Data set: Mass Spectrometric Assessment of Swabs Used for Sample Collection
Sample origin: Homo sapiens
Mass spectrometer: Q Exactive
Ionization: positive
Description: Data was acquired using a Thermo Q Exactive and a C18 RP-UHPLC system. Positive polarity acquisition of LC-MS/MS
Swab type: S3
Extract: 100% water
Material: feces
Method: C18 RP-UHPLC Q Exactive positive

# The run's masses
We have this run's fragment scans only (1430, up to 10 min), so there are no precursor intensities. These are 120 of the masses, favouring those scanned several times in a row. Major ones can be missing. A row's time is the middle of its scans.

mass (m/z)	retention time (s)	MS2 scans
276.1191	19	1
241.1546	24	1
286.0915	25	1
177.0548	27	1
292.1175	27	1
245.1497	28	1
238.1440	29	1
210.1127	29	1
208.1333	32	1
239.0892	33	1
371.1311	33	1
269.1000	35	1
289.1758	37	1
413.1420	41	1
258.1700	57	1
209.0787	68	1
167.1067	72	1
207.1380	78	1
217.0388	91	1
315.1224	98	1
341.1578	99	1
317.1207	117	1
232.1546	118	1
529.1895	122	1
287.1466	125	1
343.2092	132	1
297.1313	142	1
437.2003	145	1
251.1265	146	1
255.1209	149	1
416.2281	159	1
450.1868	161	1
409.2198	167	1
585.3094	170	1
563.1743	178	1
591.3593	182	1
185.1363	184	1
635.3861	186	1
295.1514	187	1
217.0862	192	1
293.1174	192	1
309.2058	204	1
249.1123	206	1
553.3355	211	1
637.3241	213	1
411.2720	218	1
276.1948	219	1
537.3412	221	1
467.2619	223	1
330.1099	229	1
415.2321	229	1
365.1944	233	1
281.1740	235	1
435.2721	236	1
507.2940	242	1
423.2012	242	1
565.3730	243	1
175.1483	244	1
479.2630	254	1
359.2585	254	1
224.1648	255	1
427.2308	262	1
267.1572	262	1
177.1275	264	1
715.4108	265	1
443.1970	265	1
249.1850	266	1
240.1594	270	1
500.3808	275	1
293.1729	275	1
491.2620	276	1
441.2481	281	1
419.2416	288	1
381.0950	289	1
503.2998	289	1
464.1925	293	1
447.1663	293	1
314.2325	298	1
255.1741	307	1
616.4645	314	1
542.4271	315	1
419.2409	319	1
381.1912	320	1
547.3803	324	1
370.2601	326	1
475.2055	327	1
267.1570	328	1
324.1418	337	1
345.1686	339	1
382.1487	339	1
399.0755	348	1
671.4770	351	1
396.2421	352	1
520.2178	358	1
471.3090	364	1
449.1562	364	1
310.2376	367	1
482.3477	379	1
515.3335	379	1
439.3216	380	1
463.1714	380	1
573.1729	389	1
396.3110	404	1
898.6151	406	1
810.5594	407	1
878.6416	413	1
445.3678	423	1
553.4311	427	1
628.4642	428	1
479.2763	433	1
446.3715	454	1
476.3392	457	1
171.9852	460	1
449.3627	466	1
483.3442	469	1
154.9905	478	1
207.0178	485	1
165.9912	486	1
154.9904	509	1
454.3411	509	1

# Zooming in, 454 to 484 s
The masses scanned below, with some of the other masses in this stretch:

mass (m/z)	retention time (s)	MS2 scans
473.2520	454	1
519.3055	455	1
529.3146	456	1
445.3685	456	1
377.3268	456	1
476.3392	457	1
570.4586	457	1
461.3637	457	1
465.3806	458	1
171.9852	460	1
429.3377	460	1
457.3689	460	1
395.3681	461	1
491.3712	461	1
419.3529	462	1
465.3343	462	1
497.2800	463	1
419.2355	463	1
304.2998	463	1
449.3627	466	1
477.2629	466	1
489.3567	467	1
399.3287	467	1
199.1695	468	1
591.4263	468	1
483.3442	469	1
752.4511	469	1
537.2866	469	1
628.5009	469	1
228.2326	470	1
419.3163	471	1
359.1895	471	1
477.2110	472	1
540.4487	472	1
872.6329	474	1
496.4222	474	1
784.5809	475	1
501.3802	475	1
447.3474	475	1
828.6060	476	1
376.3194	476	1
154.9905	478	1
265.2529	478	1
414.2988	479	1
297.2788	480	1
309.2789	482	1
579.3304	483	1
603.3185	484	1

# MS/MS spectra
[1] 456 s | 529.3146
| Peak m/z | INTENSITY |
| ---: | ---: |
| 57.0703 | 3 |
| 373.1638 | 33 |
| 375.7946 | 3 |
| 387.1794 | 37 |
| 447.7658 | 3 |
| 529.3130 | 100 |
Small ions: 57.0703 C4H9+. Tentative formulas, best first: C31H45O7+ 0.11. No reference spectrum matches.

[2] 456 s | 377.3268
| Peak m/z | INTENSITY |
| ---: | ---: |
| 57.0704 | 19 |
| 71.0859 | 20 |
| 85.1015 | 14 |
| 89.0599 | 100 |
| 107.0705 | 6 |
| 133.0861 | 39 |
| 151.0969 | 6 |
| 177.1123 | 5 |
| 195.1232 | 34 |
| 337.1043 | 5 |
[M+H]+ of C21H44O5; a weak lead is 2-[2-[2-(2-tridecoxyethoxy)ethoxy]ethoxy]ethanol, CCCCCCCCCCCCCOCCOCCOCCOCCO or something close to it. Class: Organooxygen compounds.
Annotated peaks: 195.1232 = C8H19O5+; 151.0969 = C6H15O4+; 107.0705 = C4H11O3+; 85.1015 = C6H13+; 71.0859 = C5H11+; 57.0704 = C4H9+

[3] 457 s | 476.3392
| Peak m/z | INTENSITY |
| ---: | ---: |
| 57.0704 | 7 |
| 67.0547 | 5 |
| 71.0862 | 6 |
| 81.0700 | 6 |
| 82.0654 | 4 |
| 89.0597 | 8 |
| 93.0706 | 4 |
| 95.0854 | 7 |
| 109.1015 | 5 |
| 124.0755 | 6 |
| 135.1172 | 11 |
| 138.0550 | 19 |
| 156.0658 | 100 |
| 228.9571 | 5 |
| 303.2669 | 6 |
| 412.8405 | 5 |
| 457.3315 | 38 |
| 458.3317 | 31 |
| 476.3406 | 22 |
Small ions: 156.0658 C7H10NO3+, 138.0550 C7H8NO2+, 135.1172 C10H15+, 109.1015 C8H13+, 95.0854 C7H11+, 89.0597 C4H9O2+, 81.0700 C6H9+, 71.0862 C5H11+, 57.0704 C4H9+. No confident formula. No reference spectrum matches.

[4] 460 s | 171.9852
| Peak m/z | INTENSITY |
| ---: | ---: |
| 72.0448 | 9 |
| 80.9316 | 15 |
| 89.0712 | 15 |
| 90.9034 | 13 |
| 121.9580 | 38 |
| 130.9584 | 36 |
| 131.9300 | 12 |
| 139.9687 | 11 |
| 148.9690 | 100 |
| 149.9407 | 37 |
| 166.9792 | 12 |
Likely inorganic or metal-containing ion.

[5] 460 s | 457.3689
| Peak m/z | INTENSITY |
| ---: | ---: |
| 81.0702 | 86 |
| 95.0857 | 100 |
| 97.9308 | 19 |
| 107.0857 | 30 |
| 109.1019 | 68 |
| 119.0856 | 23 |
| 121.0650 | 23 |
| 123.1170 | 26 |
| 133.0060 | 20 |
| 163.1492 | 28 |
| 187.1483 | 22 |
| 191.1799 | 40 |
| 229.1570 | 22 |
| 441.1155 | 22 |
Small ions: 123.1170 C9H15+, 121.0650 C8H9O+, 119.0856 C9H11+, 109.1019 C8H13+, 107.0857 C8H11+, 95.0857 C7H11+, 81.0702 C6H9+. Tentative formulas, best first: C30H49O3+ 0.34. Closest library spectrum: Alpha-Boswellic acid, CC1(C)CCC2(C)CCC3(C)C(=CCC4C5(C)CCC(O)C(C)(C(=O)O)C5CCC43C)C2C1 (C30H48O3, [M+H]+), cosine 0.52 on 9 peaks; too weak to name it.

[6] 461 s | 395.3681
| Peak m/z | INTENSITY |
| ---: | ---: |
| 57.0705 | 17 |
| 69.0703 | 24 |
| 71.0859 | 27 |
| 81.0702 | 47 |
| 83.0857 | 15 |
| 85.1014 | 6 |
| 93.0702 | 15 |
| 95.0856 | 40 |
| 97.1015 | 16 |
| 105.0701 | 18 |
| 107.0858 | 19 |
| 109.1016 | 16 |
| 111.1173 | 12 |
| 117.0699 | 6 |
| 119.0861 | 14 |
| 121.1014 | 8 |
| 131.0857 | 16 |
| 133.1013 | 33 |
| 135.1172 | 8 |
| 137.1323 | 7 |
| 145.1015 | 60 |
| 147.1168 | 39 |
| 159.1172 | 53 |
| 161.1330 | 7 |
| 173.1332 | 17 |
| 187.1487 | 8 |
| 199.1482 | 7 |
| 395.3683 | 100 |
C29H47+; most likely C29H50O2 as [M+H-2H2O]+. No structure assigned. Class: Steroids and steroid derivatives.
Annotated peaks: 395.3683 = C29H47+ (precursor); 199.1482 = C15H19+; 187.1487 = C14H19+; 173.1332 = C13H17+; 161.1330 = C12H17+; 159.1172 = C12H15+; 147.1168 = C11H15+; 145.1015 = C11H13+; 137.1323 = C10H17+; 135.1172 = C10H15+; 133.1013 = C10H13+; 131.0857 = C10H11+; 121.1014 = C9H13+; 119.0861 = C9H11+; 117.0699 = C9H9+; 111.1173 = C8H15+; 109.1016 = C8H13+; 107.0858 = C8H11+; 105.0701 = C8H9+; 97.1015 = C7H13+; 95.0856 = C7H11+; 93.0702 = C7H9+; 85.1014 = C6H13+; 83.0857 = C6H11+; 81.0702 = C6H9+; 71.0859 = C5H11+; 69.0703 = C5H9+; 57.0705 = C4H9+

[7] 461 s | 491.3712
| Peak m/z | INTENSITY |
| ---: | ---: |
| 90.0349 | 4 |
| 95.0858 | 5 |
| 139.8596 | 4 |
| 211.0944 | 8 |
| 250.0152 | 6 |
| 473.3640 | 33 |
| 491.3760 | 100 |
Tentative composition C30H51O5+. A better scan would help confirm this.
Annotated peaks: 491.3760 = C30H51O5+ (precursor); 473.3640 = C30H49O4+ loss of H2O; 95.0858 = C7H11+

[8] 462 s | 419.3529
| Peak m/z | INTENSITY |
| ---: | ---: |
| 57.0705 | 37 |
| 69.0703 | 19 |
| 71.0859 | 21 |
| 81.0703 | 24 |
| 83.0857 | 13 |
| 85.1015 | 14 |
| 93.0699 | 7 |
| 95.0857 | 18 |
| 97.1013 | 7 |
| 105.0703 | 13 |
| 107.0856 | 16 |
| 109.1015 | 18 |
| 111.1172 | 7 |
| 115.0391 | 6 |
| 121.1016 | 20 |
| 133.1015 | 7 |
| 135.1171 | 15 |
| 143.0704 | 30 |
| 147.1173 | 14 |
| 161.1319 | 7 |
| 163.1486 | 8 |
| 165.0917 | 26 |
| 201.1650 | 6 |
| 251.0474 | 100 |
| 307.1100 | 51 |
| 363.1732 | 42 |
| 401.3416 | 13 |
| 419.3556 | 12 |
Ion formula C27H47O3+; adduct and structure open. A better scan would help confirm this.
Annotated peaks: 419.3556 = C27H47O3+ (precursor); 401.3416 = C27H45O2+ loss of H2O; 201.1650 = C15H21+; 165.0917 = C10H13O2+; 163.1486 = C12H19+; 161.1319 = C12H17+; 147.1173 = C11H15+; 143.0704 = C7H11O3+; 135.1171 = C10H15+; 133.1015 = C10H13+; 121.1016 = C9H13+; 115.0391 = C5H7O3+; 111.1172 = C8H15+; 109.1015 = C8H13+; 107.0856 = C8H11+; 105.0703 = C8H9+; 97.1013 = C7H13+; 95.0857 = C7H11+; 93.0699 = C7H9+; 85.1015 = C6H13+; 83.0857 = C6H11+; 81.0703 = C6H9+; 71.0859 = C5H11+; 69.0703 = C5H9+; 57.0705 = C4H9+

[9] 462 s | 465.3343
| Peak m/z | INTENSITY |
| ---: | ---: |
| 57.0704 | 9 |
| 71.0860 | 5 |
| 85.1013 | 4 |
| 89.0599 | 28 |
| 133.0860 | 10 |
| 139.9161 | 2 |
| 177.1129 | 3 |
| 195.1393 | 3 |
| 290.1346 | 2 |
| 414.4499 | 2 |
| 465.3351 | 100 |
Tentative composition C29H46NaO3+. A better scan would help confirm this.
Candidates for C29H46O3 [M+Na]+, with the chance of each: Testosterone decanoate, CCCCCCCCCC(=O)OC1CCC2C3CCC4=CC(=O)CCC4(C)C3CCC12C: 0.06; CC(=O)Oc1cc(C)c2c(c1)C=CC(C)(CCCC(C)CCCC(C)CCCC(C)C)O2: 0.03; Nandrolone undecanoate, CCCCCCCCCCC(=O)OC1CCC2C3CCC4=CC(=O)CCC4C3CCC12C: 0.03; not listed: 0.88
Annotated peaks: 465.3351 = C29H46NaO3+ (precursor); 195.1393 = C12H19O2+; 85.1013 = C6H13+; 71.0860 = C5H11+; 57.0704 = C4H9+

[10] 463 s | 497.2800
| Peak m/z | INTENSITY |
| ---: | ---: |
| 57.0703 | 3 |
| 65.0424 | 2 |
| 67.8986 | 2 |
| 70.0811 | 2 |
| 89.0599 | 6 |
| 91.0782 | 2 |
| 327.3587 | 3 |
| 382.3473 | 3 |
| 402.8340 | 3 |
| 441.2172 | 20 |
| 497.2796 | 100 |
[M+Na]+ of C28H43O4P; best candidate, uncertain: bis(2,4-ditert-butylphenyl) hydrogen phosphate, CC(C)(C)c1ccc(OP(=O)(O)Oc2ccc(C(C)(C)C)cc2C(C)(C)C)c(C(C)(C)C)c1. Class: Organic phosphoric acids and derivatives. This ion alone may not settle the call.
Annotated peaks: 497.2796 = C28H43NaO4P+ (precursor); 441.2172 = C24H35NaO4P+ loss of C4H8; 57.0703 = C4H9+

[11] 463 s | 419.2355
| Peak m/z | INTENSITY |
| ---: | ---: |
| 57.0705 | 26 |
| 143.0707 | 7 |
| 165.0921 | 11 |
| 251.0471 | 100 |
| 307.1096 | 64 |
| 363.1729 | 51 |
[M+H]+ of C24H35O4P; a weak lead is CC(C)(C)c1ccc(OP(=O)(O)Oc2ccccc2C(C)(C)C)c(C(C)(C)C)c1 or something close to it. Class: Organic phosphoric acids and derivatives.
Candidates for C24H35O4P [M+H]+, with the chance of each: CC(C)(C)c1ccc(OP(=O)(O)Oc2ccccc2C(C)(C)C)c(C(C)(C)C)c1: 0.22; CC(C)(C)c1ccc(OP(=O)(O)Oc2ccc(C(C)(C)C)cc2C(C)(C)C)cc1 (in silico): 0.05; not listed: 0.73
Annotated peaks: 363.1729 = C20H28O4P+ loss of C4H8; 307.1096 = C16H20O4P+; 251.0471 = C12H12O4P+; 57.0705 = C4H9+

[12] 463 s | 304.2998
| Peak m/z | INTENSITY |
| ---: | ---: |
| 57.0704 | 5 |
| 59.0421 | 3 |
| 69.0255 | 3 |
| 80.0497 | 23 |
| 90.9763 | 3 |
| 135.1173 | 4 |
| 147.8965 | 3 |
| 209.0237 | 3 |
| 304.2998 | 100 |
[M]+ of C21H38N; probably Cetylpyridinium, CCCCCCCCCCCCCCCC[n+]1ccccc1 or a near isomer. Class: Pyridines and derivatives.
Candidates for C21H38N [M]+, with the chance of each: Cetylpyridinium, CCCCCCCCCCCCCCCC[n+]1ccccc1: 0.44; not listed: 0.56
Annotated peaks: 304.2998 = C21H38N+ (precursor); 135.1173 = C10H15+; 80.0497 = C5H6N+; 57.0704 = C4H9+

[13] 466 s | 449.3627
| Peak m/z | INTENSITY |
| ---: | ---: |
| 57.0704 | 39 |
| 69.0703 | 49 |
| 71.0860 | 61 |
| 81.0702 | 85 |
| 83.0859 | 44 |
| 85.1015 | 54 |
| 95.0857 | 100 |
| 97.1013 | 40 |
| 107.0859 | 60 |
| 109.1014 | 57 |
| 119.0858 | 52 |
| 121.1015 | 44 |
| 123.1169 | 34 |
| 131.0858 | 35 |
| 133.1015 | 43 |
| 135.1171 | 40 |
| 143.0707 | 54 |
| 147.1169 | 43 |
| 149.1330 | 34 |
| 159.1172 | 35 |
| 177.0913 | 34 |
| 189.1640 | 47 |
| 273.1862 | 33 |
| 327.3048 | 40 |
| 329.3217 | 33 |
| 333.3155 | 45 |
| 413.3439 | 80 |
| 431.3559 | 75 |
Ion formula C28H49O4+; adduct and structure open. A better scan would help confirm this.
Annotated peaks: 413.3439 = C28H45O2+ loss of 2 H2O; 333.3155 = C23H41O+; 329.3217 = C24H41+; 327.3048 = C24H39+; 189.1640 = C14H21+; 177.0913 = C11H13O2+; 159.1172 = C12H15+; 149.1330 = C11H17+; 147.1169 = C11H15+; 143.0707 = C7H11O3+; 135.1171 = C10H15+; 133.1015 = C10H13+; 131.0858 = C10H11+; 123.1169 = C9H15+; 121.1015 = C9H13+; 119.0858 = C9H11+; 109.1014 = C8H13+; 107.0859 = C8H11+; 97.1013 = C7H13+; 95.0857 = C7H11+; 85.1015 = C6H13+; 83.0859 = C6H11+; 81.0702 = C6H9+; 71.0860 = C5H11+; 69.0703 = C5H9+; 57.0704 = C4H9+

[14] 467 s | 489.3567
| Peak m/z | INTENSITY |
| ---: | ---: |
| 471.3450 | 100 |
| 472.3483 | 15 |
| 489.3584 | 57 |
C28H50NaO5+; most likely C28H50O5 as [M+Na]+. No structure assigned.
Annotated peaks: 489.3584 = C28H50NaO5+ (precursor); 471.3450 = C28H48NaO4+ loss of H2O

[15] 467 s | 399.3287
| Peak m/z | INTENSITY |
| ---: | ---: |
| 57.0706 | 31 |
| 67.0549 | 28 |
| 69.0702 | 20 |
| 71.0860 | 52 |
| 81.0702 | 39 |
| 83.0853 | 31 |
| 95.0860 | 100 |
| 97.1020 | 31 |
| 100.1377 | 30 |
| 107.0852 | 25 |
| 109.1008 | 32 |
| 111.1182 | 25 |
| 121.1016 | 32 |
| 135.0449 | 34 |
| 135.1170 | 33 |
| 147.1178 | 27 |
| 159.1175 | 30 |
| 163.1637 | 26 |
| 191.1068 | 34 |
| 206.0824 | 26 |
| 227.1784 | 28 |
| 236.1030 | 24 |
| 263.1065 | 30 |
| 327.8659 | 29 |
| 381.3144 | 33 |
Small ions: 159.1175 C12H15+, 147.1178 C11H15+, 135.1170 C10H15+, 121.1016 C9H13+, 109.1008 C8H13+, 107.0852 C8H11+, 97.1020 C7H13+, 95.0860 C7H11+, 83.0853 C6H11+, 81.0702 C6H9+, 71.0860 C5H11+, 69.0702 C5H9+, 67.0549 C5H7+, 57.0706 C4H9+. Tentative formulas, best first: C24H47O2S+ 0.40. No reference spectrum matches.

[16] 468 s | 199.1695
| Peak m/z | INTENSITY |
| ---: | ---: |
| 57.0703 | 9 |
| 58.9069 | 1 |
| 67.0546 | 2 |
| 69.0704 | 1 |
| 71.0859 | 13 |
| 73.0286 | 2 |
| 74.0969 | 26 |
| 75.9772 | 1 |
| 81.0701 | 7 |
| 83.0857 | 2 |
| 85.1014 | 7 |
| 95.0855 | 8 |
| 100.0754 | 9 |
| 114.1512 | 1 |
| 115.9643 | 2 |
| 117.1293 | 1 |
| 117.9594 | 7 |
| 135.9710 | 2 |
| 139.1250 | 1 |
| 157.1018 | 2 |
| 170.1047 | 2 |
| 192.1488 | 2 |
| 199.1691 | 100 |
C12H23O2+; most likely C12H22O2 as [M+H]+. No structure assigned.

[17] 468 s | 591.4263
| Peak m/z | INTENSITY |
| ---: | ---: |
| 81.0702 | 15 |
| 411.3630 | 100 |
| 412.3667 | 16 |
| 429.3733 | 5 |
[M+H]+ of C35H58O7; a weak lead is CCC(CCC(C)C1CCC2C3C(=O)C=C4CC(OC5OC(CO)C(O)C(O)C5O)CCC4(C)C3CCC12C)C(C)C or something close to it. Class: Steroids and steroid derivatives.
Annotated peaks: 429.3733 = C29H49O2+; 411.3630 = C29H47O+; 81.0702 = C6H9+

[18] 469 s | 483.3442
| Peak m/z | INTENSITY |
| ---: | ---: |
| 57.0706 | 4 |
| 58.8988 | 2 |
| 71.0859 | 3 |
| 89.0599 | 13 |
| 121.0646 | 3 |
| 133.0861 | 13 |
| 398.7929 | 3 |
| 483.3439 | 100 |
Tentative composition C29H48NaO4+. This ion alone may not settle the call.
Annotated peaks: 483.3439 = C29H48NaO4+ (precursor); 121.0646 = C8H9O+; 71.0859 = C5H11+; 57.0706 = C4H9+

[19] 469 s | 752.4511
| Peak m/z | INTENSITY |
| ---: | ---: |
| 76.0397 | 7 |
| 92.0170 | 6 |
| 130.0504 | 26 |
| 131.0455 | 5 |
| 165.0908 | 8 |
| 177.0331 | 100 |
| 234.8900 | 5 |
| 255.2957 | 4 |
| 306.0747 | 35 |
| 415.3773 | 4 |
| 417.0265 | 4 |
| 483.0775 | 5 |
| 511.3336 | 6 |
Small ions: 130.0504 C5H8NO3+, 76.0397 C2H6NO2+. No confident formula. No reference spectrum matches.

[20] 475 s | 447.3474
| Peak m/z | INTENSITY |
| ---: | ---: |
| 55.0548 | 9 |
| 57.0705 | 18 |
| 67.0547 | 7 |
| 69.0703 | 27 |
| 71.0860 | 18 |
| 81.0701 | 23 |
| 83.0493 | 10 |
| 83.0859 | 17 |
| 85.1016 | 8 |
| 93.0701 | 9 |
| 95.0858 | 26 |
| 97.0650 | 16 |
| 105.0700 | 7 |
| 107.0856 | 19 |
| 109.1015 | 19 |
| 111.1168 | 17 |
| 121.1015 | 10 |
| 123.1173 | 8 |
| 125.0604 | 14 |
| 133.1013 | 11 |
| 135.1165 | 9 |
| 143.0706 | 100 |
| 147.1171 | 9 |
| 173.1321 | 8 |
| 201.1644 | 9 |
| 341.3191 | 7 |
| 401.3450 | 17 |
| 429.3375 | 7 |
Ion formula C28H47O4+; adduct and structure open.
Annotated peaks: 429.3375 = C28H45O3+ loss of H2O; 201.1644 = C15H21+; 173.1321 = C13H17+; 147.1171 = C11H15+; 143.0706 = C7H11O3+; 135.1165 = C10H15+; 133.1013 = C10H13+; 125.0604 = C7H9O2+; 123.1173 = C9H15+; 121.1015 = C9H13+; 111.1168 = C8H15+; 109.1015 = C8H13+; 107.0856 = C8H11+; 105.0700 = C8H9+; 97.0650 = C6H9O+; 95.0858 = C7H11+; 93.0701 = C7H9+; 85.1016 = C6H13+; 83.0859 = C6H11+; 83.0493 = C5H7O+; 81.0701 = C6H9+; 71.0860 = C5H11+; 69.0703 = C5H9+; 67.0547 = C5H7+; 57.0705 = C4H9+; 55.0548 = C4H7+

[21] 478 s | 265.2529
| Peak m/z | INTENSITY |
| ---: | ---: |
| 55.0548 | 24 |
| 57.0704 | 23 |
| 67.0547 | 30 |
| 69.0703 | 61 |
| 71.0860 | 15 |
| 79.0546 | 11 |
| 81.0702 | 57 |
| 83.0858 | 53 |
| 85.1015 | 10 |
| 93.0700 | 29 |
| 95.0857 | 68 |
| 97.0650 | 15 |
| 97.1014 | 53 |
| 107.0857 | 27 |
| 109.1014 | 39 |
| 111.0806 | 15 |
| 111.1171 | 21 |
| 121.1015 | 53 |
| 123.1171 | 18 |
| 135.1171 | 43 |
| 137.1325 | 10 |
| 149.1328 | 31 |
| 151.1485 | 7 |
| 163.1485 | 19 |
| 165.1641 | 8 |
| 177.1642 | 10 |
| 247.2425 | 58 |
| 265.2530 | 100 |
Ion formula C18H33O+; adduct and structure open. Class: Fatty Acyls.
Annotated peaks: 265.2530 = C18H33O+ (precursor); 247.2425 = C18H31+ loss of H2O; 177.1642 = C13H21+ loss of C5H12O; 165.1641 = C12H21+; 163.1485 = C12H19+; 151.1485 = C11H19+; 149.1328 = C11H17+; 137.1325 = C10H17+; 135.1171 = C10H15+; 123.1171 = C9H15+; 121.1015 = C9H13+; 111.1171 = C8H15+; 111.0806 = C7H11O+; 109.1014 = C8H13+; 107.0857 = C8H11+; 97.1014 = C7H13+; 97.0650 = C6H9O+; 95.0857 = C7H11+; 93.0700 = C7H9+; 85.1015 = C6H13+; 83.0858 = C6H11+; 81.0702 = C6H9+; 79.0546 = C6H7+; 71.0860 = C5H11+; 69.0703 = C5H9+; 67.0547 = C5H7+; 57.0704 = C4H9+; 55.0548 = C4H7+

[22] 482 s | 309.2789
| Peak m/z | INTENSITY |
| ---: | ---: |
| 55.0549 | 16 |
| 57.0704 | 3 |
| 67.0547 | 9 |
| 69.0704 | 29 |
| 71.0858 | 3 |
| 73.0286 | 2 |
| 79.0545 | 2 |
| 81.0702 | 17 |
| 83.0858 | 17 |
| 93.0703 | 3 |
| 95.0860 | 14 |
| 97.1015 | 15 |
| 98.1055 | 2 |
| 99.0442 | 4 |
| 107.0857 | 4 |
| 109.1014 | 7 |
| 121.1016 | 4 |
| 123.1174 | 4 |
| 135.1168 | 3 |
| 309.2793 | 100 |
Ion formula C20H37O2+; adduct and structure open.
Annotated peaks: 309.2793 = C20H37O2+ (precursor); 135.1168 = C10H15+; 123.1174 = C9H15+; 121.1016 = C9H13+; 109.1014 = C8H13+; 107.0857 = C8H11+; 99.0442 = C5H7O2+; 97.1015 = C7H13+; 95.0860 = C7H11+; 93.0703 = C7H9+; 83.0858 = C6H11+; 81.0702 = C6H9+; 79.0545 = C6H7+; 73.0286 = C3H5O2+; 71.0858 = C5H11+; 69.0704 = C5H9+; 67.0547 = C5H7+; 57.0704 = C4H9+; 55.0549 = C4H7+

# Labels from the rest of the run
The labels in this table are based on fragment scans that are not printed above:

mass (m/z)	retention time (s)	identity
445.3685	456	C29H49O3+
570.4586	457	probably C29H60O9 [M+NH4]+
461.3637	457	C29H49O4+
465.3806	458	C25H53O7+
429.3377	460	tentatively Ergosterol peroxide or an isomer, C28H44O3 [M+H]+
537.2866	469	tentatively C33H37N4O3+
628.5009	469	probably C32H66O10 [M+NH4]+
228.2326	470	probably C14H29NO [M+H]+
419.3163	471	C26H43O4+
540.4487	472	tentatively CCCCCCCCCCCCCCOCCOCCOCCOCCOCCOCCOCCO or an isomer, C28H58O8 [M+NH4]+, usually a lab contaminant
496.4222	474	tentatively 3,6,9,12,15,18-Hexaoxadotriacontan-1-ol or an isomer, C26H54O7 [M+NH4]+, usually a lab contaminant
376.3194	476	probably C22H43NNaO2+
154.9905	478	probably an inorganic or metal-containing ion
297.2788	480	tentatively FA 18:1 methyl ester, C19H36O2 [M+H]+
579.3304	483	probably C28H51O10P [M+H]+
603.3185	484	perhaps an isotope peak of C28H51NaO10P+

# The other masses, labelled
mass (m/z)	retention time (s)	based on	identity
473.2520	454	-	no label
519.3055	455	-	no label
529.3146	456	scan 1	no label
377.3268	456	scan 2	tentatively 2-[2-[2-(2-tridecoxyethoxy)ethoxy]ethoxy]ethanol or an isomer, C21H44O5 [M+H]+, usually a lab contaminant
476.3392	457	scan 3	no label
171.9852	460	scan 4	probably an inorganic or metal-containing ion
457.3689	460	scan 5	no label
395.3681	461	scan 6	probably C29H50O2 [M+H-2H2O]+
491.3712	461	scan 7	tentatively C30H51O5+
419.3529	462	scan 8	probably C27H47O3+
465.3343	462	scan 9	tentatively C29H46NaO3+
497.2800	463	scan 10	tentatively bis(2,4-ditert-butylphenyl) hydrogen phosphate, C28H43O4P [M+Na]+, usually a lab contaminant
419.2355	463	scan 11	tentatively CC(C)(C)c1ccc(OP(=O)(O)Oc2ccccc2C(C)(C)C)c(C(C)(C)C)c1 or an isomer, C24H35O4P [M+H]+, usually a lab contaminant
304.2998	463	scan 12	likely Cetylpyridinium or an isomer, C21H38N [M]+, usually a lab contaminant
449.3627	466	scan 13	probably C28H49O4+
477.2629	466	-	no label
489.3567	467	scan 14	probably C28H50O5 [M+Na]+
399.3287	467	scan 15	no label
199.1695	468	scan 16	probably C12H22O2 [M+H]+
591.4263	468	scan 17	tentatively CCC(CCC(C)C1CCC2C3C(=O)C=C4CC(OC5OC(CO)C(O)C(O)C5O)CCC4(C)C3CCC12C)C(C)C or an isomer, C35H58O7 [M+H]+
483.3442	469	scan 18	tentatively C29H48NaO4+
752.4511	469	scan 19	no label
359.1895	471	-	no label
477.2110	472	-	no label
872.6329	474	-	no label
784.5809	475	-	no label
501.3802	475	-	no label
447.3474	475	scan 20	C28H47O4+
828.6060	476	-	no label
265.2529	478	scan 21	C18H33O+
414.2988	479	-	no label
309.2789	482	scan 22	C20H37O2+